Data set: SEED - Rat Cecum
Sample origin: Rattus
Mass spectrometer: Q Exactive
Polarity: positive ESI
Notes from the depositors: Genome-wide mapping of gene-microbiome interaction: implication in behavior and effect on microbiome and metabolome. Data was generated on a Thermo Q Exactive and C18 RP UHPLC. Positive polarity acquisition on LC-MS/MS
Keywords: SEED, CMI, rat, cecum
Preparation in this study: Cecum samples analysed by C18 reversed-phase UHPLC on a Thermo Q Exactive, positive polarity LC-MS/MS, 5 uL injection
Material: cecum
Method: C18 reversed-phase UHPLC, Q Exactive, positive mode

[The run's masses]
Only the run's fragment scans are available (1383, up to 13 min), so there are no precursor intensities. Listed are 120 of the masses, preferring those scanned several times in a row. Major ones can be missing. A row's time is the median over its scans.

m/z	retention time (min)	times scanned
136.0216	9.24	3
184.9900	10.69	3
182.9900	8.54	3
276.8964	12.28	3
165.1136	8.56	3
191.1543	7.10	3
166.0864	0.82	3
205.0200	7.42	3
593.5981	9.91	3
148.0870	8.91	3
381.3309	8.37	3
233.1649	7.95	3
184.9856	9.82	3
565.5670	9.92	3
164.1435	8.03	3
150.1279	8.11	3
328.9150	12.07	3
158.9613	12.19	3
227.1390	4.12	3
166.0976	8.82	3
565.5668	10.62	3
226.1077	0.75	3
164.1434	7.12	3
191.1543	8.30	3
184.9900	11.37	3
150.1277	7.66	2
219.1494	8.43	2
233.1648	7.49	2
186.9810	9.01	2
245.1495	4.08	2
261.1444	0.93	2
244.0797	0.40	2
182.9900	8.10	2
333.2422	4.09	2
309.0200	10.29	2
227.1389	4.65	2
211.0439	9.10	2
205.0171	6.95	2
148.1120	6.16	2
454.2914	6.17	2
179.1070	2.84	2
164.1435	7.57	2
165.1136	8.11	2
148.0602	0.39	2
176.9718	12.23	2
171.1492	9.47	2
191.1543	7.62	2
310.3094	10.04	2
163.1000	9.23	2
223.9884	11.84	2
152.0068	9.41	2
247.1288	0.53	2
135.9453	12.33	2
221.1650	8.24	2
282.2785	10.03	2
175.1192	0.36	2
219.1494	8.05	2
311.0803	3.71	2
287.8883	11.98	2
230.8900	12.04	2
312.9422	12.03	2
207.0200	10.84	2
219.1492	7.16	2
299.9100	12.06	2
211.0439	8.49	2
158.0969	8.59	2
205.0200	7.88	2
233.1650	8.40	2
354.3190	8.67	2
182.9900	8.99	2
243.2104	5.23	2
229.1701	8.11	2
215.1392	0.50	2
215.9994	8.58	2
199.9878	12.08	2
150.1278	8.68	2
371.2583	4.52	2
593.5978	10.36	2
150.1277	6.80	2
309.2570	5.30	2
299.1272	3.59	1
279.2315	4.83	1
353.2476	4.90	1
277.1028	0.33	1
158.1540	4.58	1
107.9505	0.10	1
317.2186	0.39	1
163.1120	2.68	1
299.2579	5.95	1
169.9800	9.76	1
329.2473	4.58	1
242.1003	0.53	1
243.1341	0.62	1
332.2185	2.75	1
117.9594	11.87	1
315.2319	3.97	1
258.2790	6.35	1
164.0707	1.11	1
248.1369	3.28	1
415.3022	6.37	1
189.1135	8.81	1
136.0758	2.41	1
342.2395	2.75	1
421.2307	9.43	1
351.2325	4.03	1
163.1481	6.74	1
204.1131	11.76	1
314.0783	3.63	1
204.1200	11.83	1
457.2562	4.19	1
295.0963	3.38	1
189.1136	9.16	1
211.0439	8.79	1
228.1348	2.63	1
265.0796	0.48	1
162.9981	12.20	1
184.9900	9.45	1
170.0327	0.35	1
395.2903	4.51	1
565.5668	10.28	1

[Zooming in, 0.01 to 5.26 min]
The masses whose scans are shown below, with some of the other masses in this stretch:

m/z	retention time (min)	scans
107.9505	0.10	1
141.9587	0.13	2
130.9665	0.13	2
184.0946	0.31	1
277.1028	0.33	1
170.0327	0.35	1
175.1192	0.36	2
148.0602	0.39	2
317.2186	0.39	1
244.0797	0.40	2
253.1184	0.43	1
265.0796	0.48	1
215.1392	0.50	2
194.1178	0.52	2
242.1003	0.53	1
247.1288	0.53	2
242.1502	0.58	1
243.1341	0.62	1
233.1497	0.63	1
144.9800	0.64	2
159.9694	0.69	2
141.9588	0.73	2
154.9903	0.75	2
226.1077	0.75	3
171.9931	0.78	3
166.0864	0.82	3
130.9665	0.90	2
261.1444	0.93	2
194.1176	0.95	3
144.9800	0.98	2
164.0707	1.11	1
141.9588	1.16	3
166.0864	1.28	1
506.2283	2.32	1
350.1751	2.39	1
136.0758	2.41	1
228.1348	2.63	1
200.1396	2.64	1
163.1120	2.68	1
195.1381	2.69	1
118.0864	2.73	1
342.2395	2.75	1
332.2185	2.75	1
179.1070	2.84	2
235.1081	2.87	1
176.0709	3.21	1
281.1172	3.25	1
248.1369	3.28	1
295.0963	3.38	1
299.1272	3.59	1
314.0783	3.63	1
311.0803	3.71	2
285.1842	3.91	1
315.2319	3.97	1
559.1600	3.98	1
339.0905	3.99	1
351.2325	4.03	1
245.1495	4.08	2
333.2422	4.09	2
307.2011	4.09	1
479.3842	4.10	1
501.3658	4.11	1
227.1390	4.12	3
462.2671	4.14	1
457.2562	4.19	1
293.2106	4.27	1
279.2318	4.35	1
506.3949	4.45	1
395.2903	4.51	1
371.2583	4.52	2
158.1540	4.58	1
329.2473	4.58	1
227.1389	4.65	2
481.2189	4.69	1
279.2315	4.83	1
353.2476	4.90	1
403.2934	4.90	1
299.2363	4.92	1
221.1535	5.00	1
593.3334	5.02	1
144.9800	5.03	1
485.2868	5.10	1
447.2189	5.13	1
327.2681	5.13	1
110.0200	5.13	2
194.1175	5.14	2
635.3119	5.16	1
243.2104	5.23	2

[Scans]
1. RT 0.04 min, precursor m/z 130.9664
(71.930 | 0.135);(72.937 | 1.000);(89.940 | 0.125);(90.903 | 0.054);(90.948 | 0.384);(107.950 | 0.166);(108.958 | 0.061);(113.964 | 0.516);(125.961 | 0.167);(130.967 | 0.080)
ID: Reads as inorganic or metal-containing ion. Confidence 0.80.

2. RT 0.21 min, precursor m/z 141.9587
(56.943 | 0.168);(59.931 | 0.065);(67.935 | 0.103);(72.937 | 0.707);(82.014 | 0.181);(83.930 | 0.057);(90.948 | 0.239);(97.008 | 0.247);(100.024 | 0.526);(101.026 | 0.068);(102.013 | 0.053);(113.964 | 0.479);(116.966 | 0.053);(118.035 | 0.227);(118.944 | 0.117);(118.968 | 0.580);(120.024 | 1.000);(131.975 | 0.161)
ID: Reads as inorganic or metal-containing ion. Confidence 0.80.

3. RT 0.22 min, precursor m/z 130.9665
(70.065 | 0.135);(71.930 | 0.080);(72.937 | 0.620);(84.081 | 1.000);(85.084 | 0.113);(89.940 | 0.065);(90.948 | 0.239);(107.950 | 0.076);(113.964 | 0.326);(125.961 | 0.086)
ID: Probably not a sample metabolite as such: iron adduct ion, FeC2H5NO2+. Confidence 0.97.

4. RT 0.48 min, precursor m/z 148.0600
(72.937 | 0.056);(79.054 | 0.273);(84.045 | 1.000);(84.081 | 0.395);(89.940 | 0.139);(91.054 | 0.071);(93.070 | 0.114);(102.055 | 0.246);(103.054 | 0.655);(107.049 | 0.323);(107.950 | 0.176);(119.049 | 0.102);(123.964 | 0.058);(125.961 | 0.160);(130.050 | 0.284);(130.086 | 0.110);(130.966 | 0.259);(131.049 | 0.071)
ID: Likely glutamic acid, NC(CCC(=O)O)C(=O)O (C5H9NO4, [M+H]+). Some main peaks are unassigned, so the spectrum may be mixed.

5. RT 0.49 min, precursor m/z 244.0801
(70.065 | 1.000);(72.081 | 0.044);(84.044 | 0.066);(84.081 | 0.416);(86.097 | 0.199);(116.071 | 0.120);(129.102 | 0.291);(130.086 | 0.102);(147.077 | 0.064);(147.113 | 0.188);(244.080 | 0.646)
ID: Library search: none. Formula: undetermined. Low-mass fragments fit 130.086 C6H12NO2+, 116.071 C5H10NO2+, 86.097 C5H12N+, 84.081 C5H10N+, 84.044 C4H6NO+, 70.065 C4H8N+. Often a marker: 86.097 (leucine or isoleucine immonium), 84.081 (lysine or pipecolate immonium), 70.065 (proline immonium); isomers are possible.

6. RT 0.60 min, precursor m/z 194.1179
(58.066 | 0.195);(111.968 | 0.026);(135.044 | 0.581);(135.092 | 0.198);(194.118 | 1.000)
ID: [M]+ of C11H16NO2; best candidate, uncertain: (4-carboxyphenyl)methyl-trimethylazanium, C[N+](C)(C)Cc1ccc(C(=O)O)cc1. Confidence 0.56.
Ranked candidates for C11H16NO2 [M]+: (4-carboxyphenyl)methyl-trimethylazanium, C[N+](C)(C)Cc1ccc(C(=O)O)cc1: 0.56; (3-carboxyphenyl)methyl-trimethylazanium, C[N+](C)(C)Cc1cccc(C(=O)O)c1: 0.06; none of these: 0.38
Annotated peaks: 194.118 = C11H16NO2+ precursor; 135.044 = C8H7O2+ (C3H9N lost); 58.066 = C3H8N+

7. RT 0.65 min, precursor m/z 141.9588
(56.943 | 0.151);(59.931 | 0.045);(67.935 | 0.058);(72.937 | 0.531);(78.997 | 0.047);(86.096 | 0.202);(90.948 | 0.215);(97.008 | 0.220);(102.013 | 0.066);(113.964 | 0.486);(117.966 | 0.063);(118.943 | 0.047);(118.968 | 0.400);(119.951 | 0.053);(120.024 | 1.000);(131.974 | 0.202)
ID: Reads as inorganic or metal-containing ion. Confidence 0.80.

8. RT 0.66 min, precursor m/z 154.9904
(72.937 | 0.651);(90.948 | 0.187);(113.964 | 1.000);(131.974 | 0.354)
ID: Reads as inorganic or metal-containing ion. Confidence 0.80.

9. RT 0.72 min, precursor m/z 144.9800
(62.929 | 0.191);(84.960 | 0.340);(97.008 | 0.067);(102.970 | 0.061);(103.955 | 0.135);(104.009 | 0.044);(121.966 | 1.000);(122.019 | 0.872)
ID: Reads as inorganic or metal-containing ion. Confidence 0.80.

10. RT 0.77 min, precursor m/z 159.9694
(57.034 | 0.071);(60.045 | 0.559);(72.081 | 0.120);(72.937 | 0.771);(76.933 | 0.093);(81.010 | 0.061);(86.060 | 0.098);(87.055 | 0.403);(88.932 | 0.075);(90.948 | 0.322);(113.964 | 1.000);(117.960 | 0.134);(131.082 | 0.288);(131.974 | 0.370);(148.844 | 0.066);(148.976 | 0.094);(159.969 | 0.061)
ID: Reads as inorganic or metal-containing ion. This scan alone may not settle the call. Confidence 0.78.

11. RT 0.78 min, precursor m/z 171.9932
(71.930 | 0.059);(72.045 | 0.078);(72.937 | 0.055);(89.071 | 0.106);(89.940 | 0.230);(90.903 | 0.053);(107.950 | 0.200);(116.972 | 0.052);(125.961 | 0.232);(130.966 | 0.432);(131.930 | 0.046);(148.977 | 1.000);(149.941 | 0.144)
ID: Reads as inorganic or metal-containing ion. Confidence 0.80.

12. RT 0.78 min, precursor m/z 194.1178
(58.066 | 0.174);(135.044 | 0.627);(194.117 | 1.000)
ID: [M]+ of C11H16NO2; best candidate, uncertain: (4-carboxyphenyl)methyl-trimethylazanium, C[N+](C)(C)Cc1ccc(C(=O)O)cc1. Confidence 0.58.
Ranked candidates for C11H16NO2 [M]+: (4-carboxyphenyl)methyl-trimethylazanium, C[N+](C)(C)Cc1ccc(C(=O)O)cc1: 0.58; (3-carboxyphenyl)methyl-trimethylazanium, C[N+](C)(C)Cc1cccc(C(=O)O)c1: 0.06; none of these: 0.36
Annotated peaks: 194.117 = C11H16NO2+ precursor; 135.044 = C8H7O2+ (C3H9N lost); 58.066 = C3H8N+

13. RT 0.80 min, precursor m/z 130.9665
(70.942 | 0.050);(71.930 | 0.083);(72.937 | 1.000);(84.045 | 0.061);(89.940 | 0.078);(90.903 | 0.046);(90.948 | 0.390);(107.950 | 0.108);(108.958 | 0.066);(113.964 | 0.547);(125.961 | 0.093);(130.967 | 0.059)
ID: Reads as inorganic or metal-containing ion. Confidence 0.80.

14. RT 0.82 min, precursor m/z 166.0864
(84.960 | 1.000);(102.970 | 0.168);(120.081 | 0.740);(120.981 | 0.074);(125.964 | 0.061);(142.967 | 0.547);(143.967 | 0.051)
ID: Ion formula C9H12NO2+; adduct and structure open. Some main peaks are unassigned, so the spectrum may be mixed.

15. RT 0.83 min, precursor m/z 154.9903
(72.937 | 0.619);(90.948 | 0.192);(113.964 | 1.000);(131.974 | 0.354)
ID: Reads as inorganic or metal-containing ion. Confidence 0.80.

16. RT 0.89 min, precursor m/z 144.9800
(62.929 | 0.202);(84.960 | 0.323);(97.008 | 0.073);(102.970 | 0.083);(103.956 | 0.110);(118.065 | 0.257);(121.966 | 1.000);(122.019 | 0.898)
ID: Reads as inorganic or metal-containing ion. Confidence 0.80.

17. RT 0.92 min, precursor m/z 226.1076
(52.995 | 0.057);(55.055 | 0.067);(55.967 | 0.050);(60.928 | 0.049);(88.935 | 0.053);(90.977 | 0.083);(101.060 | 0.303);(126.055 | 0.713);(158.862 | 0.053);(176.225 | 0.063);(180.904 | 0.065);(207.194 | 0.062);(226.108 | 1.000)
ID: Likely formula C11H15NO4 ([M+H]+, ion C11H16NO4+). This scan alone may not settle the call. Confidence 0.89.
Ranked candidates for C11H15NO4 [M+H]+: 5-(3-hydroxy-2-methyl-4-oxo-1-pyridinyl)pentanoic acid, Cc1c(O)c(=O)ccn1CCCCC(=O)O: 0.15; Cc1cc(O)cc(=O)n1CCCCC(=O)O (in silico): 0.05; none of these: 0.80
Annotated peaks: 226.108 = C11H16NO4+ precursor; 126.055 = C6H8NO2+; 101.060 = C5H9O2+; 55.055 = C4H7+

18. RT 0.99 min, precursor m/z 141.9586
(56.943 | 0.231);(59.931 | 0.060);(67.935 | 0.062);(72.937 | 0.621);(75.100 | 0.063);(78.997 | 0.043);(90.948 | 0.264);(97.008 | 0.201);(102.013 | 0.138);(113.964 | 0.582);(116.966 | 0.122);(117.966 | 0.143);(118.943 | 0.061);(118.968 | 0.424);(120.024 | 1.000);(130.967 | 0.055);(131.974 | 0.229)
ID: Reads as inorganic or metal-containing ion. Confidence 0.80.

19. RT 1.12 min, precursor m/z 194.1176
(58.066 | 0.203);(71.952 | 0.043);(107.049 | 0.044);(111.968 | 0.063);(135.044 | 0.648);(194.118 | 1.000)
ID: [M]+ of C11H16NO2; best candidate, uncertain: (4-carboxyphenyl)methyl-trimethylazanium, C[N+](C)(C)Cc1ccc(C(=O)O)cc1. Confidence 0.58.
Ranked candidates for C11H16NO2 [M]+: (4-carboxyphenyl)methyl-trimethylazanium, C[N+](C)(C)Cc1ccc(C(=O)O)cc1: 0.58; (3-carboxyphenyl)methyl-trimethylazanium, C[N+](C)(C)Cc1cccc(C(=O)O)c1: 0.06; none of these: 0.36
Annotated peaks: 194.118 = C11H16NO2+ precursor; 135.044 = C8H7O2+ (C3H9N lost); 107.049 = C7H7O+ (C4H9NO lost); 58.066 = C3H8N+

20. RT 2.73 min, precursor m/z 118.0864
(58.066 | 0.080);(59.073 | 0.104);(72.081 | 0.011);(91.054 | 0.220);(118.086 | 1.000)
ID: Ion formula C5H12NO2+; adduct and structure open.

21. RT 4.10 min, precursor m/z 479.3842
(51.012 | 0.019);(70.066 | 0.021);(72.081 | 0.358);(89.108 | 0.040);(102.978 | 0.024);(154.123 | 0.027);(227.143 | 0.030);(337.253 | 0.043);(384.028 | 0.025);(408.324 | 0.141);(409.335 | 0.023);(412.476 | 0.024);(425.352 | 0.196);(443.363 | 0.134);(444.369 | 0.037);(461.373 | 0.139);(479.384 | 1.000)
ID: [M+H]+ of C28H50N2O4: Putrescine-CA, CC(CCC(=O)NCCCCN)C1CCC2C3C(O)CC4CC(O)CCC4(C)C3CC(O)C12C, or an isomer much like it. Confidence 0.91.
Ranked candidates for C28H50N2O4 [M+H]+: Putrescine-CA, CC(CCC(=O)NCCCCN)C1CCC2C3C(O)CC4CC(O)CCC4(C)C3CC(O)C12C: 0.24; CC(CCC(=O)NCCCCN)C1C(O)CC2C3C(O)CC4CC(O)CCC4(C)C3CCC21C (in silico): 0.06; none of these: 0.70
Annotated peaks: 479.384 = C28H51N2O4+ precursor; 461.373 = C28H49N2O3+ (H2O lost); 443.363 = C28H47N2O2+ (2 H2O lost); 425.352 = C28H45N2O+ (3 H2O lost); 408.324 = C25H44O4+•; 227.143 = C16H19O+; 154.123 = C9H16NO+; 89.108 = C4H13N2+; 72.081 = C4H10N+; 70.066 = C4H8N+

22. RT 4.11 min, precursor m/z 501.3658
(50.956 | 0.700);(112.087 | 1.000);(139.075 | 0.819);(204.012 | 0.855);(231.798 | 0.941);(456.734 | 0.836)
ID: Elutes with scan 21, and the two masses fit one molecule, C28H50N2O4, as [M+H]+ there and [M+Na]+ here. So this ion is probably C28H50N2NaO4+.

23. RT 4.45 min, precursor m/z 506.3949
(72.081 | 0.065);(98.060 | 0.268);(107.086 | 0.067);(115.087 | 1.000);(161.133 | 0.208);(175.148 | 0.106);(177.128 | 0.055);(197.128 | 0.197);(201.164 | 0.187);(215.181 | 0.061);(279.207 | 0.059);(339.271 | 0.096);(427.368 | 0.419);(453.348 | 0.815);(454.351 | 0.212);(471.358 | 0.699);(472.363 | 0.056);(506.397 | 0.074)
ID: Ion formula C29H52N3O4+; adduct and structure open. Confidence 0.99.
Ranked candidates for C29H51N3O4 [M+H]+: CC(CCC(=O)NCCCCNC(N)=O)C1CCC2C3CC(O)C4CC(O)CCC4(C)C3CCC12C: 0.07; CC(CCC(=O)NCCCCNC(N)=O)C1CCC2C3CCC4CC(O)CCC4(C)C3CC(O)C12C: 0.05; none of these: 0.88
Annotated peaks: 506.397 = C29H52N3O4+ precursor; 471.358 = C29H47N2O3+ (H2O + NH3 lost); 453.348 = C29H45N2O2+ (2 H2O + NH3 lost); 427.368 = C28H47N2O+ (CH5NO3 lost); 279.207 = C16H27N2O2+; 201.164 = C15H21+; 197.128 = C10H17N2O2+; 177.128 = C12H17O+; 175.148 = C13H19+; 161.133 = C12H17+; 115.087 = C5H11N2O+; 107.086 = C8H11+; 98.060 = C5H8NO+; 72.081 = C4H10N+

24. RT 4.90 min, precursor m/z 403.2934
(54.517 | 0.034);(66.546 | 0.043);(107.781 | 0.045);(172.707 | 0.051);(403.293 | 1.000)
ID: Ion formula C22H40N2NaO3+; adduct and structure open. This ion alone may not settle the call.

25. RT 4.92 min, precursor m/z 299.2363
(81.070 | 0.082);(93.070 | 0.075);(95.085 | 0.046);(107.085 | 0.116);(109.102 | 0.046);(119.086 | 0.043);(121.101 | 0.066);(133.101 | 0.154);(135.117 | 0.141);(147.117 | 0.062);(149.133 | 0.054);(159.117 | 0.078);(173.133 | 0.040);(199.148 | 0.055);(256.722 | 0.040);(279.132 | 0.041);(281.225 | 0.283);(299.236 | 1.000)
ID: Ion formula C21H31O+; adduct and structure open. This scan alone may not settle the call. Confidence 0.95.
Ranked candidates for C21H32O2 [M+H-H2O]+: pregnenolone, CC(=O)C1CCC2C3CC=C4CC(O)CCC4(C)C3CCC12C: 0.36; CC(=O)C1CCC2C3CCC4C(CCC5(O)CC45)C3CCC12C: 0.08; none of these: 0.56
Annotated peaks: 299.236 = C21H31O+ precursor; 199.148 = C15H19+; 173.133 = C13H17+; 159.117 = C12H15+; 149.133 = C11H17+; 147.117 = C11H15+; 135.117 = C10H15+; 133.101 = C10H13+; 121.101 = C9H13+; 119.086 = C9H11+; 109.102 = C8H13+; 107.085 = C8H11+; 95.085 = C7H11+; 93.070 = C7H9+; 81.070 = C6H9+

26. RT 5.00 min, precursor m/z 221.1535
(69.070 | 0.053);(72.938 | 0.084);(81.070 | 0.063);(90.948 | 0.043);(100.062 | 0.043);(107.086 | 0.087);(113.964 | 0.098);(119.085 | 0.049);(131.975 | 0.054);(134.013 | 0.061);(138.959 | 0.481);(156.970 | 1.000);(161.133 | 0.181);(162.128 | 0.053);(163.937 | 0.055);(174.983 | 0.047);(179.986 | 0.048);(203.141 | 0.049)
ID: Ion formula C14H21O2+; adduct and structure open. This scan alone may not settle the call. Some main peaks are unassigned, so the spectrum may be mixed.

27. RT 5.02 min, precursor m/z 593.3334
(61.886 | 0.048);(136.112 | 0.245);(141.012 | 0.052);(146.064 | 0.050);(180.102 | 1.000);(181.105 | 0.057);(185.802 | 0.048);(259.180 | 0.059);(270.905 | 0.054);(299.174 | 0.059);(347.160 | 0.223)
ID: [M+H]+ of C33H44N4O6; best candidate, uncertain: Urobilinogen, CCC1=C(C)C(Cc2[nH]c(Cc3[nH]c(CC4NC(=O)C(C)=C4CC)c(C)c3CCC(=O)O)c(CCC(=O)O)c2C)NC1=O. Confidence 0.59.
Ranked candidates for C33H44N4O6 [M+H]+: Urobilinogen, CCC1=C(C)C(Cc2[nH]c(Cc3[nH]c(CC4NC(=O)C(C)=C4CC)c(C)c3CCC(=O)O)c(CCC(=O)O)c2C)NC1=O: 0.59; CCC1=C(C)C(Cc2[nH]c(Cc3[nH]c(CC4NC(=O)C(CC)=C4C)c(C)c3CCC(=O)O)c(CCC(=O)O)c2C)NC1=O: 0.08; none of these: 0.33
Annotated peaks: 347.160 = C18H23N2O5+; 259.180 = C16H23N2O+; 180.102 = C10H14NO2+; 136.112 = C9H14N+

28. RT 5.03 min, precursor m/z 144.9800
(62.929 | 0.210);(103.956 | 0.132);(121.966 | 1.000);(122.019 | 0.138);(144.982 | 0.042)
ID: Reads as inorganic or metal-containing ion. Confidence 0.80.

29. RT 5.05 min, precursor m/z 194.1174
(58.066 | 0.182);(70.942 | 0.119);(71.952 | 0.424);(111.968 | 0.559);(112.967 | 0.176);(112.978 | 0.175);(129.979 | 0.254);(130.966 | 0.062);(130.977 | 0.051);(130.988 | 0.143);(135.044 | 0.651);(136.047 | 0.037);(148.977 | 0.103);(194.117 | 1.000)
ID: Likely formula C11H16NO2 ([M]+, ion C11H16NO2+). Some main peaks are unassigned, so the spectrum may be mixed.

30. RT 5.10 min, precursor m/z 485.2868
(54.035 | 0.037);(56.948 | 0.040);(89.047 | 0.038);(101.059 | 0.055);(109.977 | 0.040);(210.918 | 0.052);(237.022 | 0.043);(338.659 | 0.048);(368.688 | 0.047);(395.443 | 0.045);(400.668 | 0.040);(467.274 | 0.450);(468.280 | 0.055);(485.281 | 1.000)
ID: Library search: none. Ranked ion formulas (unconfirmed): C24H41N2O8+, score 0.18. Low-mass fragments fit 101.059 C5H9O2+.

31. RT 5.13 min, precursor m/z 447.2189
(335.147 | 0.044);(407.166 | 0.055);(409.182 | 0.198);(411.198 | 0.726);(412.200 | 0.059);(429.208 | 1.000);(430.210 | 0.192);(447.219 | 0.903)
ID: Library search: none. Ranked ion formulas (unconfirmed): C19H36NaO10+, score 0.70; C25H35O5S+, score 0.18. If right, neutral C19H36O10, [M+Na]+. Mass differences fit H2O to 429.208, 2 H2O to 411.198.

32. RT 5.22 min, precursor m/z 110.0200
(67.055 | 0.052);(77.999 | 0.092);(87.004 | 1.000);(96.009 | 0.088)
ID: Reads as inorganic or metal-containing ion. This scan alone may not settle the call. Confidence 0.90.

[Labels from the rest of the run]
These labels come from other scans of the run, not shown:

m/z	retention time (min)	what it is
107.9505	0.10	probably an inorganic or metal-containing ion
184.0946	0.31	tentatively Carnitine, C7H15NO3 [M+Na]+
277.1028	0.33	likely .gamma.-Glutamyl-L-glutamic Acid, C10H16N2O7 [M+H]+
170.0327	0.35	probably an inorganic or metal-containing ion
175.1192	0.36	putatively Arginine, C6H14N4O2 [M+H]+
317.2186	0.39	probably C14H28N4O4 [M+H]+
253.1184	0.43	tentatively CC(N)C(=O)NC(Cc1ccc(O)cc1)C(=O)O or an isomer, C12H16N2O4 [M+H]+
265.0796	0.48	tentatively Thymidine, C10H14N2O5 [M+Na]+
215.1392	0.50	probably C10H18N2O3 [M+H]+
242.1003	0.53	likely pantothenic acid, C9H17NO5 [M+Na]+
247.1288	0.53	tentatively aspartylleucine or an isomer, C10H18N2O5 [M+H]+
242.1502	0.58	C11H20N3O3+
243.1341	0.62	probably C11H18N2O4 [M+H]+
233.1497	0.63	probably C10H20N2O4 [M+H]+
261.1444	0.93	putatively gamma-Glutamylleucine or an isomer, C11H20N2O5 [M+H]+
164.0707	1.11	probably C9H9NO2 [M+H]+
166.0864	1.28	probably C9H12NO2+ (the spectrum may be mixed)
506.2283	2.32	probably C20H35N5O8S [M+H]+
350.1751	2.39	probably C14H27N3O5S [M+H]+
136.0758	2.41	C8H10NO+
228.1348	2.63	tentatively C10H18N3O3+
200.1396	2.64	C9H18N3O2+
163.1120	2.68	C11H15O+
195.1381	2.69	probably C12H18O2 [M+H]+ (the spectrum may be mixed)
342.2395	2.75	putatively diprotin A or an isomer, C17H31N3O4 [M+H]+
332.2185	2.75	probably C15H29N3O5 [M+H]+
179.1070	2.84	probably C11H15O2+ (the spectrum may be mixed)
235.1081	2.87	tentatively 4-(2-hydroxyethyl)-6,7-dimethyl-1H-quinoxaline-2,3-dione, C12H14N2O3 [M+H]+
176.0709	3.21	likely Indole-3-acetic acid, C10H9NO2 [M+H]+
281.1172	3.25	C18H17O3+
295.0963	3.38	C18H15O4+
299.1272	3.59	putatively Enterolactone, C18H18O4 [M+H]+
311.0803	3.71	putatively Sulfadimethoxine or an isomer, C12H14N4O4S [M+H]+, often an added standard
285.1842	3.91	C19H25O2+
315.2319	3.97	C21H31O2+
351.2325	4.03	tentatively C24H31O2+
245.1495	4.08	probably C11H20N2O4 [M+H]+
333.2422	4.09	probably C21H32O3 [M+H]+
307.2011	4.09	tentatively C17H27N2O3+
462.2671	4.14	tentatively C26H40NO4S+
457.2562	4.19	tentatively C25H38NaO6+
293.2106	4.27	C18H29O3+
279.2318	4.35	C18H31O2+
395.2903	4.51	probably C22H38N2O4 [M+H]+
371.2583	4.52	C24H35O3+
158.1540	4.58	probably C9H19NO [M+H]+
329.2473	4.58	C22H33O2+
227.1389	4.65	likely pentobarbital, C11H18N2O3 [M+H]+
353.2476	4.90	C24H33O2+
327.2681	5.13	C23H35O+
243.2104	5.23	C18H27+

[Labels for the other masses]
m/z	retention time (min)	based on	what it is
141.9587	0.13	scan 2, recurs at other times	probably an inorganic or metal-containing ion (perhaps background, or a peak's tail)
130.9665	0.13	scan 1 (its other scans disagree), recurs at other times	probably an inorganic or metal-containing ion (perhaps background, or a peak's tail)
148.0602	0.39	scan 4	likely glutamic acid, C5H9NO4 [M+H]+ (the spectrum may be mixed)
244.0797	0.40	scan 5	not assigned
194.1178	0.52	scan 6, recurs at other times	tentatively (4-carboxyphenyl)methyl-trimethylazanium, C11H16NO2 [M]+, usually a lab contaminant (perhaps background, or a peak's tail)
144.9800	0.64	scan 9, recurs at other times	probably an inorganic or metal-containing ion (perhaps background, or a peak's tail)
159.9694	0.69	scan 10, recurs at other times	probably an inorganic or metal-containing ion (perhaps background, or a peak's tail)
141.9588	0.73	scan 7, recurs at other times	probably an inorganic or metal-containing ion (perhaps background, or a peak's tail)
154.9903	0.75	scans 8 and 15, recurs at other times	probably an inorganic or metal-containing ion (perhaps background, or a peak's tail)
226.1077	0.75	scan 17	probably C11H15NO4 [M+H]+
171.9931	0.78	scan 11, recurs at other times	probably an inorganic or metal-containing ion (perhaps background, or a peak's tail)
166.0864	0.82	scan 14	probably C9H12NO2+ (the spectrum may be mixed)
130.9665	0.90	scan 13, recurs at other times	probably an inorganic or metal-containing ion (perhaps background, or a peak's tail)
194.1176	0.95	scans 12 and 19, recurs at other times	tentatively (4-carboxyphenyl)methyl-trimethylazanium, C11H16NO2 [M]+, usually a lab contaminant (perhaps background, or a peak's tail)
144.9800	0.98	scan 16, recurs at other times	probably an inorganic or metal-containing ion (perhaps background, or a peak's tail)
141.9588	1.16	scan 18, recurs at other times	probably an inorganic or metal-containing ion (perhaps background, or a peak's tail)
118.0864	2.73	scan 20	probably C5H12NO2+
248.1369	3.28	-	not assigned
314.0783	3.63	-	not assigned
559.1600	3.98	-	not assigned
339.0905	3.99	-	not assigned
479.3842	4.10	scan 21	Putrescine-CA or an isomer, C28H50N2O4 [M+H]+
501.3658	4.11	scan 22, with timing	probably [M+Na]+ of the molecule that gives 479.3842 (Putrescine-CA or an isomer)
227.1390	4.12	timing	probably [M+H-H2O]+ of the molecule that gives 245.1495 (C11H20N2O4)
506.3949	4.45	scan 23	C29H52N3O4+
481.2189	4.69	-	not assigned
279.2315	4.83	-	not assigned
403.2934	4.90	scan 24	probably C22H40N2NaO3+
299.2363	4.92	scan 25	probably C21H31O+
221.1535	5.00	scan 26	probably C14H21O2+ (the spectrum may be mixed)
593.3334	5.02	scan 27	tentatively Urobilinogen, C33H44N4O6 [M+H]+
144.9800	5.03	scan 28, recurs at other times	probably an inorganic or metal-containing ion (perhaps background, or a peak's tail)
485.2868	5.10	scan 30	not assigned
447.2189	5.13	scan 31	not assigned
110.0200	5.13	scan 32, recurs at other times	probably an inorganic or metal-containing ion (perhaps background, or a peak's tail)
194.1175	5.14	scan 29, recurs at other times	probably C11H16NO2 [M]+ (the spectrum may be mixed) (perhaps background, or a peak's tail)
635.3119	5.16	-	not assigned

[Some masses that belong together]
- At 4.08 min, 2 masses probably come from one molecule, C11H20N2O4: 245.1495 [M+H]+ and 227.1390 [M+H-H2O]+.
- At 4.10 min, 2 masses probably come from one molecule, Putrescine-CA or an isomer (C28H50N2O4): 479.3842 [M+H]+ and 501.3658 [M+Na]+.